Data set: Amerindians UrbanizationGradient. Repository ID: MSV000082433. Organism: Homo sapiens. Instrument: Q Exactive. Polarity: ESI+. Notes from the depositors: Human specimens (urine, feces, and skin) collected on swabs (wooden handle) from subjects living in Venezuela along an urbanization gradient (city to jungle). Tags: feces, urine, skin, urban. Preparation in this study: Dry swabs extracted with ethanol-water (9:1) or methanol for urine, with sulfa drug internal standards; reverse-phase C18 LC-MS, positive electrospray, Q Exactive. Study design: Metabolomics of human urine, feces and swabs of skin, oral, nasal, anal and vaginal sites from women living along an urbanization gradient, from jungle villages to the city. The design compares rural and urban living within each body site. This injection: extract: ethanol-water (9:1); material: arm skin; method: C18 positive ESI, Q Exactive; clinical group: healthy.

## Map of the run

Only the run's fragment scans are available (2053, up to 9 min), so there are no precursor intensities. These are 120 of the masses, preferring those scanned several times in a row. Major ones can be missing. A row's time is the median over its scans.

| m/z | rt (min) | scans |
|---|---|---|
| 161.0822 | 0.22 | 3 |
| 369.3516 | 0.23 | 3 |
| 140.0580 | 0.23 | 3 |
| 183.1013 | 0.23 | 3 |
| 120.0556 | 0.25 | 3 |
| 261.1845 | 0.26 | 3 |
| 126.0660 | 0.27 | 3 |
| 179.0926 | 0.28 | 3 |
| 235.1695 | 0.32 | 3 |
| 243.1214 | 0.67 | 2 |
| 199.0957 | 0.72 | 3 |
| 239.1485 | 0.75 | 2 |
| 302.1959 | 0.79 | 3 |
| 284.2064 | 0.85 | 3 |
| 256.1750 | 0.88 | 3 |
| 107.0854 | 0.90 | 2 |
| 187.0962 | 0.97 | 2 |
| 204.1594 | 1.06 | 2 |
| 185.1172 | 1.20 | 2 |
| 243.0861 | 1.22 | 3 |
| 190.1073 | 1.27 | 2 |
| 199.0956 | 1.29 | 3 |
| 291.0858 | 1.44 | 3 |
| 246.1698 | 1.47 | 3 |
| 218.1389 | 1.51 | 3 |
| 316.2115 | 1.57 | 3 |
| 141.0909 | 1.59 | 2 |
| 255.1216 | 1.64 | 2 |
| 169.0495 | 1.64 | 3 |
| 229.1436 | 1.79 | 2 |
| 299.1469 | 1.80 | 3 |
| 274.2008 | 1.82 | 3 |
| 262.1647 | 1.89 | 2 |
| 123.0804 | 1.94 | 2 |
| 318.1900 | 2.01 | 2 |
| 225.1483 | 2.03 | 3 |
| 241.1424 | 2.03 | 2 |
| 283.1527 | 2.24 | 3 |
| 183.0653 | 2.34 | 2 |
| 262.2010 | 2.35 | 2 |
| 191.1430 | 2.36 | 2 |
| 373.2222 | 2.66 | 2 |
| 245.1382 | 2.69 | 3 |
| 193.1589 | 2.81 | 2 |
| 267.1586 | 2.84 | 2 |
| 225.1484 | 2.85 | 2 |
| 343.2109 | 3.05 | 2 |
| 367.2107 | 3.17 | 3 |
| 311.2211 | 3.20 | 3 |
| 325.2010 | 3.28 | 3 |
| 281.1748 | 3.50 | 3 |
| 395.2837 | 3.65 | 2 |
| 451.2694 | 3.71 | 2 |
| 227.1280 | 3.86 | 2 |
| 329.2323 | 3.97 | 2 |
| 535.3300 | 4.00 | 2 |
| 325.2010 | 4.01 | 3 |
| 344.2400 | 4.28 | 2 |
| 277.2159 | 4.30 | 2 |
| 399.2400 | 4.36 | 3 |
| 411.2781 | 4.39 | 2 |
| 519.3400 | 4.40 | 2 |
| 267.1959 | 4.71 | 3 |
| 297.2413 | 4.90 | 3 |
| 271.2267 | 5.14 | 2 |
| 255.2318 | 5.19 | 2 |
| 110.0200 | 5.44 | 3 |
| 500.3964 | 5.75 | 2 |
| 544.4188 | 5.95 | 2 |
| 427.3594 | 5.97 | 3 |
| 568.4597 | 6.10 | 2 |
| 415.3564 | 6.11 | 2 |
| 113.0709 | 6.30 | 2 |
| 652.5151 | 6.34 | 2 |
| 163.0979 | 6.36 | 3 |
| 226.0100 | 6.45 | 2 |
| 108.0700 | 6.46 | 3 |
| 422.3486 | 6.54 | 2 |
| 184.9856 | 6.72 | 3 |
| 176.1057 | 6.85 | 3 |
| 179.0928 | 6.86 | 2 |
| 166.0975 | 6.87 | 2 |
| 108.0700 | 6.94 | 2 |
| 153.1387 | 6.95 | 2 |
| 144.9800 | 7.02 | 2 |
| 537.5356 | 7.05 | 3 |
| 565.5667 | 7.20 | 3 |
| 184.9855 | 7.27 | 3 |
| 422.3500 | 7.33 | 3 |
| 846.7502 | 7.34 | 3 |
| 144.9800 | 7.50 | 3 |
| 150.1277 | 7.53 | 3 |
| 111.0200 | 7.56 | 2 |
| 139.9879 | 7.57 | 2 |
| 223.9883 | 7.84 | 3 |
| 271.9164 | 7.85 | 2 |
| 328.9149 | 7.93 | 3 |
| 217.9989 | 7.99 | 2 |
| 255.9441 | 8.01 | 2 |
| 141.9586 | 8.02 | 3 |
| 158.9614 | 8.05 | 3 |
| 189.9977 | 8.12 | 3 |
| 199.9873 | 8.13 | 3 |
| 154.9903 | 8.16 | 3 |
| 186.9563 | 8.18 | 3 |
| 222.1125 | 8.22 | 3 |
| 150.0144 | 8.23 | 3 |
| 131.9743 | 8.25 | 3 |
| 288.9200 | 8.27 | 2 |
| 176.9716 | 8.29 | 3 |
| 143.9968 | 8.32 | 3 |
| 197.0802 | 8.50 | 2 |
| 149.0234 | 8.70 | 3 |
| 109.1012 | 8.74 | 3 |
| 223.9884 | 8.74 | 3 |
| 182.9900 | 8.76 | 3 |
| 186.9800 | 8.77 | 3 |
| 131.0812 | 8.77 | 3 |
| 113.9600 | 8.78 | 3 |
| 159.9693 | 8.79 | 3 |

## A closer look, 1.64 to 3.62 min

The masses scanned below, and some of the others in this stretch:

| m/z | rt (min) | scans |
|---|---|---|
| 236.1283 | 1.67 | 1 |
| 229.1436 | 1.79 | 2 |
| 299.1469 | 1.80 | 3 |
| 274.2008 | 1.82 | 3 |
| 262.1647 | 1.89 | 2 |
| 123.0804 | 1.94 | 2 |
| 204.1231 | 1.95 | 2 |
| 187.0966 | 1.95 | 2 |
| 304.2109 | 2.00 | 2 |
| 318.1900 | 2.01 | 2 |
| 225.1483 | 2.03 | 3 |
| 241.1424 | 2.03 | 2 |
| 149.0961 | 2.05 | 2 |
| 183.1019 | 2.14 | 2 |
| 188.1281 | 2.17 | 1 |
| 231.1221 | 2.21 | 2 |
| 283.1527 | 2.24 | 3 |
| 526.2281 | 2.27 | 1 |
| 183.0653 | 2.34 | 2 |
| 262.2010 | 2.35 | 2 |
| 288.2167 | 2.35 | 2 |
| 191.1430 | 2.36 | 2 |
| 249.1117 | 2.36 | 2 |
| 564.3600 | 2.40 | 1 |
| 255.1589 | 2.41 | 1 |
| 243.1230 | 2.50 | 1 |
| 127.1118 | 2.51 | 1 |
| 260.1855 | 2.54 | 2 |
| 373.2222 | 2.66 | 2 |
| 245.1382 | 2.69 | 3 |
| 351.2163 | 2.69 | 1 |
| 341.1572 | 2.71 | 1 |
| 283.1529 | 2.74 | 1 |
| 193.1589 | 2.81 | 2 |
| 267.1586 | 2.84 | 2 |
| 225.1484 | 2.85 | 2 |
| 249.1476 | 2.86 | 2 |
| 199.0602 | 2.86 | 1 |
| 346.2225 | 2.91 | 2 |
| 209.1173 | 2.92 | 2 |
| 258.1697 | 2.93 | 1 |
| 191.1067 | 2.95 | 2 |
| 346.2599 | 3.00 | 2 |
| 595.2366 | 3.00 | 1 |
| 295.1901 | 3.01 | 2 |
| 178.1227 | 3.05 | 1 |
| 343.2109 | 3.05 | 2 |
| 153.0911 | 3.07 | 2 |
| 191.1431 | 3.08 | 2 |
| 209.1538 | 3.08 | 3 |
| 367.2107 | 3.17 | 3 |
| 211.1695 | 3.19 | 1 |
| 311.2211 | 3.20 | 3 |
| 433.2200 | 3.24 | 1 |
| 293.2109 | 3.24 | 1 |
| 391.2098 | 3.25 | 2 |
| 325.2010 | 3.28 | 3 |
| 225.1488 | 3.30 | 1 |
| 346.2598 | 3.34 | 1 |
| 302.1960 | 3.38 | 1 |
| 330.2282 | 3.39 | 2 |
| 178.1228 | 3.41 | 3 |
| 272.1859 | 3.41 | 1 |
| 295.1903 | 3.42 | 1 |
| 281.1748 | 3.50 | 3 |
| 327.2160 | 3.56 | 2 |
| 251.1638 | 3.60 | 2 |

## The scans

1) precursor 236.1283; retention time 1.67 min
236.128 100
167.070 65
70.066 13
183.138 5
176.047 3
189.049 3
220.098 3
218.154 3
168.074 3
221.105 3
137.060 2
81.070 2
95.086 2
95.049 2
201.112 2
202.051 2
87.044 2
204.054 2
The ion is C13H18NO3+. (p = 0.98).
Annotated peaks: 70.066 = C4H8N+ | 167.070 = C9H11O3+ | 220.098 = C12H14NO3+ | 236.128 = C13H18NO3+ precursor

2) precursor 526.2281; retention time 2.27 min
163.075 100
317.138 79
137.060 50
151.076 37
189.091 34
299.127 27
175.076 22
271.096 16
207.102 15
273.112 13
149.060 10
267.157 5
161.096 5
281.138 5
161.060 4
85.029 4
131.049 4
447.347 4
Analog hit: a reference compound | COc1ccc(C2Oc3c(OC)cc(CCCO)cc3C2COC2OC(CO)C(O)C(O)C2O)cc1OC | [M+NH4]+ | delta -28.0313 | -C2H4. Likely C25H32O11, observed as [M+NH4]+. The scaffold is a hypothesis.
Annotated peaks: 85.029 = C4H5O2+ | 131.049 = C9H7O+ | 137.060 = C8H9O2+ | 149.060 = C9H9O2+ | 151.076 = C9H11O2+ | 161.060 = C10H9O2+ | 161.096 = C11H13O+ | 163.075 = C10H11O2+ | 175.076 = C11H11O2+ | 189.091 = C12H13O2+ | 207.102 = C12H15O3+ | 271.096 = C16H15O4+ | 273.112 = C16H17O4+ | 299.127 = C18H19O4+ | 317.138 = C18H21O5+

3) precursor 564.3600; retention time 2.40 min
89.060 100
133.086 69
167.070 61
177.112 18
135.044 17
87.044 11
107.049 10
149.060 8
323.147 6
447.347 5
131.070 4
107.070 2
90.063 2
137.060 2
Tentatively dodecaethylene glycol, OCCOCCOCCOCCOCCOCCOCCOCCOCCOCCOCCOCCO (C24H50O13, [M+NH4]+). (p = 0.62). Likely class: Organooxygen compounds.
Annotated peaks: 87.044 = C4H7O2+ | 89.060 = C4H9O2+ | 107.049 = C7H7O+ | 131.070 = C6H11O3+ | 135.044 = C8H7O2+ | 149.060 = C9H9O2+ | 167.070 = C9H11O3+ | 177.112 = C8H17O4+
Ranked candidates for C24H50O13 [M+NH4]+: dodecaethylene glycol, OCCOCCOCCOCCOCCOCCOCCOCCOCCOCCOCCOCCO, p=0.62 | something else, p=0.38

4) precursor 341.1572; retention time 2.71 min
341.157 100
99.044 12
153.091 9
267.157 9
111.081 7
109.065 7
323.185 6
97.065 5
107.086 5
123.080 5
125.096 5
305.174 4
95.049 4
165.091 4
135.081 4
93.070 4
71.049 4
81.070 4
Likely formula C15H26O7 ([M+Na]+, ion C15H26NaO7+). Another ion of the same compound would help confirm this. (p = 0.92).
Annotated peaks: 71.049 = C4H7O+ | 81.070 = C6H9+ | 93.070 = C7H9+ | 95.049 = C6H7O+ | 97.065 = C6H9O+ | 99.044 = C5H7O2+ | 107.086 = C8H11+ | 109.065 = C7H9O+ | 111.081 = C7H11O+ | 153.091 = C9H13O2+ | 165.091 = C10H13O2+ | 267.157 = C13H24NaO4+ | 341.157 = C15H26NaO7+ precursor

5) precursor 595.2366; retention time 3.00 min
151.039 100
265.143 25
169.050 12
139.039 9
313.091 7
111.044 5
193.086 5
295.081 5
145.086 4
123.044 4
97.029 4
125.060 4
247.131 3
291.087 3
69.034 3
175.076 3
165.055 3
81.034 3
Ion formula probably C29H39O13+. (p = 0.81).
Annotated peaks: 97.029 = C5H5O2+ | 111.044 = C6H7O2+ | 123.044 = C7H7O2+ | 139.039 = C7H7O3+ | 145.086 = C7H13O3+ | 151.039 = C8H7O3+ | 169.050 = C8H9O4+ | 193.086 = C11H13O3+ | 265.143 = C15H21O4+ | 295.081 = C14H15O7+ | 313.091 = C14H17O8+

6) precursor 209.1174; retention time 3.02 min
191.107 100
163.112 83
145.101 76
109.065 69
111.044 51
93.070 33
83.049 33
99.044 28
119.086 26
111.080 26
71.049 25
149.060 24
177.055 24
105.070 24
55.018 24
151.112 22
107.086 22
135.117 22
The ion is C12H17O3+. (p = 1.00).
Annotated peaks: 55.018 = C3H3O+ | 71.049 = C4H7O+ | 83.049 = C5H7O+ | 93.070 = C7H9+ | 99.044 = C5H7O2+ | 105.070 = C8H9+ | 107.086 = C8H11+ | 109.065 = C7H9O+ | 111.044 = C6H7O2+ | 111.080 = C7H11O+ | 119.086 = C9H11+ | 135.117 = C10H15+ | 145.101 = C11H13+ | 149.060 = C9H9O2+ | 151.112 = C10H15O+ | 163.112 = C11H15O+ | 191.107 = C12H15O2+

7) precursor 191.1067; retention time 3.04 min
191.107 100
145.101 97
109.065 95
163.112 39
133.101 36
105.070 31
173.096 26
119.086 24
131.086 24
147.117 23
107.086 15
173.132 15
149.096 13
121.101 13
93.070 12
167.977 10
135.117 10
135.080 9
The ion is C12H15O2+. (p = 1.00).
Annotated peaks: 93.070 = C7H9+ | 105.070 = C8H9+ | 107.086 = C8H11+ | 109.065 = C7H9O+ | 119.086 = C9H11+ | 131.086 = C10H11+ | 135.117 = C10H15+ | 145.101 = C11H13+ | 147.117 = C11H15+ | 149.096 = C10H13O+ | 163.112 = C11H15O+ | 173.096 = C12H13O+ | 191.107 = C12H15O2+ precursor

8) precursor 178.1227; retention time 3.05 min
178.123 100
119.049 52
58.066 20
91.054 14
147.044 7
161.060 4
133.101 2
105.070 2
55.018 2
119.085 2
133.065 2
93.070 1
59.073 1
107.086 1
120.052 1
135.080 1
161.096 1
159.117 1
The ion is C11H16NO+. (p = 1.00).
Annotated peaks: 58.066 = C3H8N+ | 91.054 = C7H7+ | 105.070 = C8H9+ | 119.049 = C8H7O+ | 178.123 = C11H16NO+ precursor
Ranked candidates for C11H16NO [M]+: (2-formylphenyl)methyl-trimethylazanium, C[N+](C)(C)Cc1ccccc1C=O, p=0.16 | trimethyl(phenacyl)azanium, C[N+](C)(C)CC(=O)c1ccccc1, p=0.09 | (3-formylphenyl)methyl-trimethylazanium, C[N+](C)(C)Cc1cccc(C=O)c1, p=0.06 | something else, p=0.69

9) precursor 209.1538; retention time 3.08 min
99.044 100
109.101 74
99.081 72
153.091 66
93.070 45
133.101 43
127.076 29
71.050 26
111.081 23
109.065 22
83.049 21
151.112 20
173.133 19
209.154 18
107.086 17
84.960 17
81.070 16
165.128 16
The ion is C13H21O2+. (p = 1.00).
Annotated peaks: 71.050 = C4H7O+ | 81.070 = C6H9+ | 83.049 = C5H7O+ | 93.070 = C7H9+ | 99.044 = C5H7O2+ | 99.081 = C6H11O+ | 107.086 = C8H11+ | 109.065 = C7H9O+ | 109.101 = C8H13+ | 111.081 = C7H11O+ | 127.076 = C7H11O2+ | 151.112 = C10H15O+ | 153.091 = C9H13O2+ | 165.128 = C11H17O+ | 173.133 = C13H17+ | 209.154 = C13H21O2+ precursor

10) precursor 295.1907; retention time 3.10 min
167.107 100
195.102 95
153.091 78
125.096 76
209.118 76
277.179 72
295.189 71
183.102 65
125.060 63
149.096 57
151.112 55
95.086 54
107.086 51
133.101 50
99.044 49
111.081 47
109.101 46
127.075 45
The ion is C17H27O4+. (p = 0.99).
Annotated peaks: 95.086 = C7H11+ | 99.044 = C5H7O2+ | 107.086 = C8H11+ | 109.101 = C8H13+ | 111.081 = C7H11O+ | 125.060 = C7H9O2+ | 127.075 = C7H11O2+ | 149.096 = C10H13O+ | 151.112 = C10H15O+ | 153.091 = C9H13O2+ | 167.107 = C10H15O2+ | 183.102 = C10H15O3+ | 195.102 = C11H15O3+ | 209.118 = C12H17O3+ | 277.179 = C17H25O3+ | 295.189 = C17H27O4+ precursor

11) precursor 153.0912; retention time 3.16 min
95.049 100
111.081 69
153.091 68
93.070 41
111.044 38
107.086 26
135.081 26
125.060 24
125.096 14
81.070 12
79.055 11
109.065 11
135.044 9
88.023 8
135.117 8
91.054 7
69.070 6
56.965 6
The ion is C9H13O2+. (p = 1.00).
Annotated peaks: 69.070 = C5H9+ | 79.055 = C6H7+ | 81.070 = C6H9+ | 91.054 = C7H7+ | 93.070 = C7H9+ | 95.049 = C6H7O+ | 107.086 = C8H11+ | 109.065 = C7H9O+ | 111.044 = C6H7O2+ | 111.081 = C7H11O+ | 125.060 = C7H9O2+ | 153.091 = C9H13O2+ precursor

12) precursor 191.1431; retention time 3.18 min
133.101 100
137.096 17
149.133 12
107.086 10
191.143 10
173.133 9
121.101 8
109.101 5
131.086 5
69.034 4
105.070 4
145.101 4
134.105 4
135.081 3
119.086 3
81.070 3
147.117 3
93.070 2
The ion is C13H19O+. (p = 1.00).
Annotated peaks: 69.034 = C4H5O+ | 105.070 = C8H9+ | 107.086 = C8H11+ | 109.101 = C8H13+ | 131.086 = C10H11+ | 137.096 = C9H13O+ | 149.133 = C11H17+ | 173.133 = C13H17+ | 191.143 = C13H19O+ precursor
Ranked candidates: CC1=CC(=O)CC(C)(C)C1C=CC(C)O as [M+H-H2O]+, p=0.05 | 4-(2,6,6-Trimethylcyclohexa-1,3-dienyl)but-3-en-2-one, CC(=O)C=CC1=C(C)C=CCC1(C)C as [M+H]+, p=0.05 | CC(=O)C=CC1C(C)=CCC(O)C1(C)C as [M+H-H2O]+, p=0.04 | Megastigmatrienone, C=CC=CC1C(C)=CC(=O)CC1(C)C as [M+H]+, p=0.03 | something else, p=0.83

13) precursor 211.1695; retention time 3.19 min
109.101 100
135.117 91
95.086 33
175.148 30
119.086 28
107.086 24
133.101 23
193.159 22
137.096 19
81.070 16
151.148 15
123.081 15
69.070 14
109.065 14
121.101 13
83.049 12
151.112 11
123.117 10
The ion is C13H23O2+. (p = 1.00).
Annotated peaks: 69.070 = C5H9+ | 81.070 = C6H9+ | 83.049 = C5H7O+ | 95.086 = C7H11+ | 107.086 = C8H11+ | 109.065 = C7H9O+ | 109.101 = C8H13+ | 123.117 = C9H15+ | 135.117 = C10H15+ | 137.096 = C9H13O+ | 151.112 = C10H15O+ | 151.148 = C11H19+ | 175.148 = C13H19+ | 193.159 = C13H21O+

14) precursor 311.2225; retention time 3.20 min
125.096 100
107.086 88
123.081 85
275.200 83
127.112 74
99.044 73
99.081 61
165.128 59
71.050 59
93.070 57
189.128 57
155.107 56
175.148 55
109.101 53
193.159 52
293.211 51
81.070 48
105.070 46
The ion is C18H31O4+. (p = 1.00).
Annotated peaks: 71.050 = C4H7O+ | 81.070 = C6H9+ | 93.070 = C7H9+ | 99.044 = C5H7O2+ | 99.081 = C6H11O+ | 105.070 = C8H9+ | 107.086 = C8H11+ | 109.101 = C8H13+ | 127.112 = C8H15O+ | 155.107 = C9H15O2+ | 165.128 = C11H17O+ | 175.148 = C13H19+ | 193.159 = C13H21O+ | 275.200 = C18H27O2+ | 293.211 = C18H29O3+

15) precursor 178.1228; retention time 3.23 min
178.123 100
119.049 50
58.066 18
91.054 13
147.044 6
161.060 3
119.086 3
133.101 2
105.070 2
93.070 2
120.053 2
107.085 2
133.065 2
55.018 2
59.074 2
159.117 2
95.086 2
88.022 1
The ion is C11H16NO+. (p = 1.00).
Annotated peaks: 58.066 = C3H8N+ | 91.054 = C7H7+ | 119.049 = C8H7O+ | 119.086 = C9H11+ | 178.123 = C11H16NO+ precursor
Ranked candidates for C11H16NO [M]+: (2-formylphenyl)methyl-trimethylazanium, C[N+](C)(C)Cc1ccccc1C=O, p=0.16 | trimethyl(phenacyl)azanium, C[N+](C)(C)CC(=O)c1ccccc1, p=0.09 | (3-formylphenyl)methyl-trimethylazanium, C[N+](C)(C)Cc1cccc(C=O)c1, p=0.06 | something else, p=0.69

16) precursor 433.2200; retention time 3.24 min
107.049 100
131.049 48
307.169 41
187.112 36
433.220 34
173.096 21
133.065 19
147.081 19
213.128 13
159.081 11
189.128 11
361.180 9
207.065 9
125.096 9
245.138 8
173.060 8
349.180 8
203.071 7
Likely formula C24H32O7 ([M+H]+, ion C24H33O7+). (p = 0.79).
Annotated peaks: 107.049 = C7H7O+ | 131.049 = C9H7O+ | 133.065 = C9H9O+ | 147.081 = C10H11O+ | 159.081 = C11H11O+ | 173.060 = C11H9O2+ | 173.096 = C12H13O+ | 187.112 = C13H15O+ | 189.128 = C13H17O+ | 203.071 = C12H11O3+ | 207.065 = C11H11O4+ | 213.128 = C15H17O+ | 245.138 = C12H21O5+ | 307.169 = C21H23O2+ | 349.180 = C23H25O3+ | 361.180 = C24H25O3+ | 433.220 = C24H33O7+ precursor

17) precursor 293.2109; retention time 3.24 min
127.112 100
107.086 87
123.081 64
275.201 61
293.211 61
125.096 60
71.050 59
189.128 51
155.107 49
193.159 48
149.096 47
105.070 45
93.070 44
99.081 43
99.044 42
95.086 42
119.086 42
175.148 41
The ion is C18H29O3+. (p = 1.00).
Annotated peaks: 71.050 = C4H7O+ | 93.070 = C7H9+ | 95.086 = C7H11+ | 99.044 = C5H7O2+ | 99.081 = C6H11O+ | 105.070 = C8H9+ | 107.086 = C8H11+ | 119.086 = C9H11+ | 127.112 = C8H15O+ | 149.096 = C10H13O+ | 155.107 = C9H15O2+ | 175.148 = C13H19+ | 189.128 = C13H17O+ | 193.159 = C13H21O+ | 275.201 = C18H27O2+ | 293.211 = C18H29O3+ precursor

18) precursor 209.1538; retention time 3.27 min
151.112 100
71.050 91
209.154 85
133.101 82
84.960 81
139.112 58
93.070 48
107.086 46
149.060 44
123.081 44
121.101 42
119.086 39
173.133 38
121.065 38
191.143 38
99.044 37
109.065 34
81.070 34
The ion is C13H21O2+. (p = 1.00).
Annotated peaks: 71.050 = C4H7O+ | 81.070 = C6H9+ | 93.070 = C7H9+ | 99.044 = C5H7O2+ | 107.086 = C8H11+ | 109.065 = C7H9O+ | 119.086 = C9H11+ | 121.065 = C8H9O+ | 139.112 = C9H15O+ | 151.112 = C10H15O+ | 173.133 = C13H17+ | 191.143 = C13H19O+ | 209.154 = C13H21O2+ precursor

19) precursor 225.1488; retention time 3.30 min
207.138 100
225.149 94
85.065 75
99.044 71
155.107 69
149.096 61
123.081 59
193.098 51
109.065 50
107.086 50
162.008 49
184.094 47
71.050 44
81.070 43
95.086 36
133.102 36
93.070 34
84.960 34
The ion is C13H21O3+. (p = 1.00).
Annotated peaks: 71.050 = C4H7O+ | 81.070 = C6H9+ | 85.065 = C5H9O+ | 93.070 = C7H9+ | 95.086 = C7H11+ | 99.044 = C5H7O2+ | 107.086 = C8H11+ | 109.065 = C7H9O+ | 149.096 = C10H13O+ | 155.107 = C9H15O2+ | 207.138 = C13H19O2+ | 225.149 = C13H21O3+ precursor

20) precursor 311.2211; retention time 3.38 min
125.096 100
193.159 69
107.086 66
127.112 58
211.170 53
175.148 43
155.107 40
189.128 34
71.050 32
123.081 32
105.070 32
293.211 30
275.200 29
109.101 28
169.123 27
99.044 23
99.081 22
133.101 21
The ion is C18H31O4+. (p = 1.00).
Annotated peaks: 71.050 = C4H7O+ | 99.044 = C5H7O2+ | 99.081 = C6H11O+ | 105.070 = C8H9+ | 107.086 = C8H11+ | 109.101 = C8H13+ | 127.112 = C8H15O+ | 155.107 = C9H15O2+ | 169.123 = C10H17O2+ | 175.148 = C13H19+ | 193.159 = C13H21O+ | 211.170 = C13H23O2+ | 275.200 = C18H27O2+ | 293.211 = C18H29O3+

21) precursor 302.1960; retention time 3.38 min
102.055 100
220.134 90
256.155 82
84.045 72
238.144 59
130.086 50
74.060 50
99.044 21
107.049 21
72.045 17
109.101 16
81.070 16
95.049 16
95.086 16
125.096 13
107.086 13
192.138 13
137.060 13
The ion is C15H28NO5+. (p = 1.00).
Annotated peaks: 72.045 = C3H6NO+ | 74.060 = C3H8NO+ | 81.070 = C6H9+ | 84.045 = C4H6NO+ | 95.049 = C6H7O+ | 95.086 = C7H11+ | 99.044 = C5H7O2+ | 102.055 = C4H8NO2+ | 107.049 = C7H7O+ | 107.086 = C8H11+ | 109.101 = C8H13+ | 130.086 = C6H12NO2+ | 137.060 = C8H9O2+ | 192.138 = C12H18NO+ | 220.134 = C13H18NO2+ | 238.144 = C13H20NO3+ | 256.155 = C13H22NO4+

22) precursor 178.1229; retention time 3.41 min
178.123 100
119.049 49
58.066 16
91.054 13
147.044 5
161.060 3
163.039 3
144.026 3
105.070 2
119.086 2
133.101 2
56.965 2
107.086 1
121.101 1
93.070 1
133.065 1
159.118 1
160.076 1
The ion is C11H16NO+. (p = 1.00).
Annotated peaks: 58.066 = C3H8N+ | 91.054 = C7H7+ | 119.049 = C8H7O+ | 178.123 = C11H16NO+ precursor
Ranked candidates for C11H16NO [M]+: (2-formylphenyl)methyl-trimethylazanium, C[N+](C)(C)Cc1ccccc1C=O, p=0.16 | trimethyl(phenacyl)azanium, C[N+](C)(C)CC(=O)c1ccccc1, p=0.09 | (3-formylphenyl)methyl-trimethylazanium, C[N+](C)(C)Cc1cccc(C=O)c1, p=0.06 | something else, p=0.69

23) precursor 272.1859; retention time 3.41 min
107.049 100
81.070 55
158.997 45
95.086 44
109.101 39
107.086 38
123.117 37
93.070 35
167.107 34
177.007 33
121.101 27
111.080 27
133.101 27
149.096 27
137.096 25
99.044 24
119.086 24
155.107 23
Likely formula C14H22O4 ([M+NH4]+, ion C14H26NO4+). (p = 0.93).
Annotated peaks: 81.070 = C6H9+ | 93.070 = C7H9+ | 95.086 = C7H11+ | 99.044 = C5H7O2+ | 107.049 = C7H7O+ | 107.086 = C8H11+ | 109.101 = C8H13+ | 111.080 = C7H11O+ | 119.086 = C9H11+ | 123.117 = C9H15+ | 137.096 = C9H13O+ | 149.096 = C10H13O+ | 155.107 = C9H15O2+ | 167.107 = C10H15O2+

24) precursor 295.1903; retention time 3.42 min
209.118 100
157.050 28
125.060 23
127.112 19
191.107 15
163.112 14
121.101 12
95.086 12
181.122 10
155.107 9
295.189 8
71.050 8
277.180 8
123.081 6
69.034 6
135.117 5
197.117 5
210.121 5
The ion is C17H27O4+. (p = 1.00).
Annotated peaks: 69.034 = C4H5O+ | 71.050 = C4H7O+ | 95.086 = C7H11+ | 125.060 = C7H9O2+ | 127.112 = C8H15O+ | 135.117 = C10H15+ | 155.107 = C9H15O2+ | 157.050 = C7H9O4+ | 163.112 = C11H15O+ | 181.122 = C11H17O2+ | 191.107 = C12H15O2+ | 197.117 = C11H17O3+ | 209.118 = C12H17O3+ | 277.180 = C17H25O3+ | 295.189 = C17H27O4+ precursor

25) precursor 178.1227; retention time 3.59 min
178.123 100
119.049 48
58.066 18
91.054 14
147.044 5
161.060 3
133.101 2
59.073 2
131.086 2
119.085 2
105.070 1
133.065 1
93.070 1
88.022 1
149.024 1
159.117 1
The ion is C11H16NO+. (p = 1.00).
Annotated peaks: 58.066 = C3H8N+ | 91.054 = C7H7+ | 119.049 = C8H7O+ | 178.123 = C11H16NO+ precursor
Ranked candidates for C11H16NO [M]+: (2-formylphenyl)methyl-trimethylazanium, C[N+](C)(C)Cc1ccccc1C=O, p=0.16 | trimethyl(phenacyl)azanium, C[N+](C)(C)CC(=O)c1ccccc1, p=0.09 | (3-formylphenyl)methyl-trimethylazanium, C[N+](C)(C)Cc1cccc(C=O)c1, p=0.06 | something else, p=0.69

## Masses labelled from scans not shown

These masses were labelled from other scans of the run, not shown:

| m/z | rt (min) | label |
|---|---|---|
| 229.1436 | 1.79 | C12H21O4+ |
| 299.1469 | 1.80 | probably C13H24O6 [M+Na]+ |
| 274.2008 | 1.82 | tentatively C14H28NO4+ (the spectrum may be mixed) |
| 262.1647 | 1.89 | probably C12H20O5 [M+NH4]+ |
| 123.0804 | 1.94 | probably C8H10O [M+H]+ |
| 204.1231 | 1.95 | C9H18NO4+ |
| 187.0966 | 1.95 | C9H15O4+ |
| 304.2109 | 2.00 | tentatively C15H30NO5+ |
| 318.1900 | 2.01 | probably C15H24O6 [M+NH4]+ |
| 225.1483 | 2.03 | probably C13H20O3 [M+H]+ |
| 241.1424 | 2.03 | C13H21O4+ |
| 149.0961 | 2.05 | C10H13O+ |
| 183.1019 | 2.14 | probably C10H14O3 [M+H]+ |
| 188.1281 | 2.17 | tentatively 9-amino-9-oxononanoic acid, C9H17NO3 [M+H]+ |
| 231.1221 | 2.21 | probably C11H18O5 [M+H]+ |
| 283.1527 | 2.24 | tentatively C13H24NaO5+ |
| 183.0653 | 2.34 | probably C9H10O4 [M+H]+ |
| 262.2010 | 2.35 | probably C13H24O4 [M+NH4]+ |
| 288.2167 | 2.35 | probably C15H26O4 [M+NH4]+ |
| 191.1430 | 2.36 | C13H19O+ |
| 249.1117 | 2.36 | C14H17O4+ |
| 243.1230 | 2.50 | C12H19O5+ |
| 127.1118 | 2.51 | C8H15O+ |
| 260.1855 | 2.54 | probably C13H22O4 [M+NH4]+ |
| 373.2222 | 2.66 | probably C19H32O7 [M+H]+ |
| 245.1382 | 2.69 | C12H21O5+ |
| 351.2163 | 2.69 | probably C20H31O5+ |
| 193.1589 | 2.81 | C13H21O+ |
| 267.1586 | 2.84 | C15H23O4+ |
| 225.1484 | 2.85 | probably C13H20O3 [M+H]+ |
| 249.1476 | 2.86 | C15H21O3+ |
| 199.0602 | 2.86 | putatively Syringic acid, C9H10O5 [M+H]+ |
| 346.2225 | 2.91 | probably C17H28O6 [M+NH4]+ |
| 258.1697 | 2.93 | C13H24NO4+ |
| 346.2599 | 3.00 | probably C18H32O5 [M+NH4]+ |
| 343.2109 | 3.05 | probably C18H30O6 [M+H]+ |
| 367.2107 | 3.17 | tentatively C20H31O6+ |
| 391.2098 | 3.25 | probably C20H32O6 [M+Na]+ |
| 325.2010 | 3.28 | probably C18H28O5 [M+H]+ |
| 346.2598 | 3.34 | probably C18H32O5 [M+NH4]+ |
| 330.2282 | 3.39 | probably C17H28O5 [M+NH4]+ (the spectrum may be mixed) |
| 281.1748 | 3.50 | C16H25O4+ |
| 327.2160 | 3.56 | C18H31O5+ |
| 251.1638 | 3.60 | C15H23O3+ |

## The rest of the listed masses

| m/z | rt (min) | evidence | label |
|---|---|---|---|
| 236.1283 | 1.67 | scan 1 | C13H18NO3+ |
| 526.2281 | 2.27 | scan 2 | probably C25H32O11 [M+NH4]+ |
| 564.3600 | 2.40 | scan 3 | tentatively dodecaethylene glycol, C24H50O13 [M+NH4]+, usually a lab contaminant |
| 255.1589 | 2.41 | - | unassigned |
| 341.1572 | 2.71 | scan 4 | probably C15H26O7 [M+Na]+ |
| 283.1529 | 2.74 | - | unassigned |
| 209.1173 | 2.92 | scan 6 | C12H17O3+ |
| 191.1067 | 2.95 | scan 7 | C12H15O2+ |
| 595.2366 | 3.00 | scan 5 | tentatively C29H39O13+ |
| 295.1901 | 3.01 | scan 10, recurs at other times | C17H27O4+ (perhaps background, or a peak's tail) |
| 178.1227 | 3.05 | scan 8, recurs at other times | C11H16NO+ (perhaps background, or a peak's tail) |
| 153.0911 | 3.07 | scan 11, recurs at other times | C9H13O2+ (perhaps background, or a peak's tail) |
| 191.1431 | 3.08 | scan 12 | C13H19O+ |
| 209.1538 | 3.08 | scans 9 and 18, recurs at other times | C13H21O2+ (perhaps background, or a peak's tail) |
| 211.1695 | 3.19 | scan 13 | C13H23O2+ |
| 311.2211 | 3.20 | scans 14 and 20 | C18H31O4+ |
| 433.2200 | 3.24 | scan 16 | probably C24H32O7 [M+H]+ |
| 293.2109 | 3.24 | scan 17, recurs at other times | C18H29O3+ (perhaps background, or a peak's tail) |
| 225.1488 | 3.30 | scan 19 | C13H21O3+ |
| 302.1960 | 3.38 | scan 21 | C15H28NO5+ |
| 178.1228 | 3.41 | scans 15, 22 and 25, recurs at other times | C11H16NO+ (perhaps background, or a peak's tail) |
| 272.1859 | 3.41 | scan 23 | probably C14H22O4 [M+NH4]+ |
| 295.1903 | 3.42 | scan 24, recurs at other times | C17H27O4+ (perhaps background, or a peak's tail) |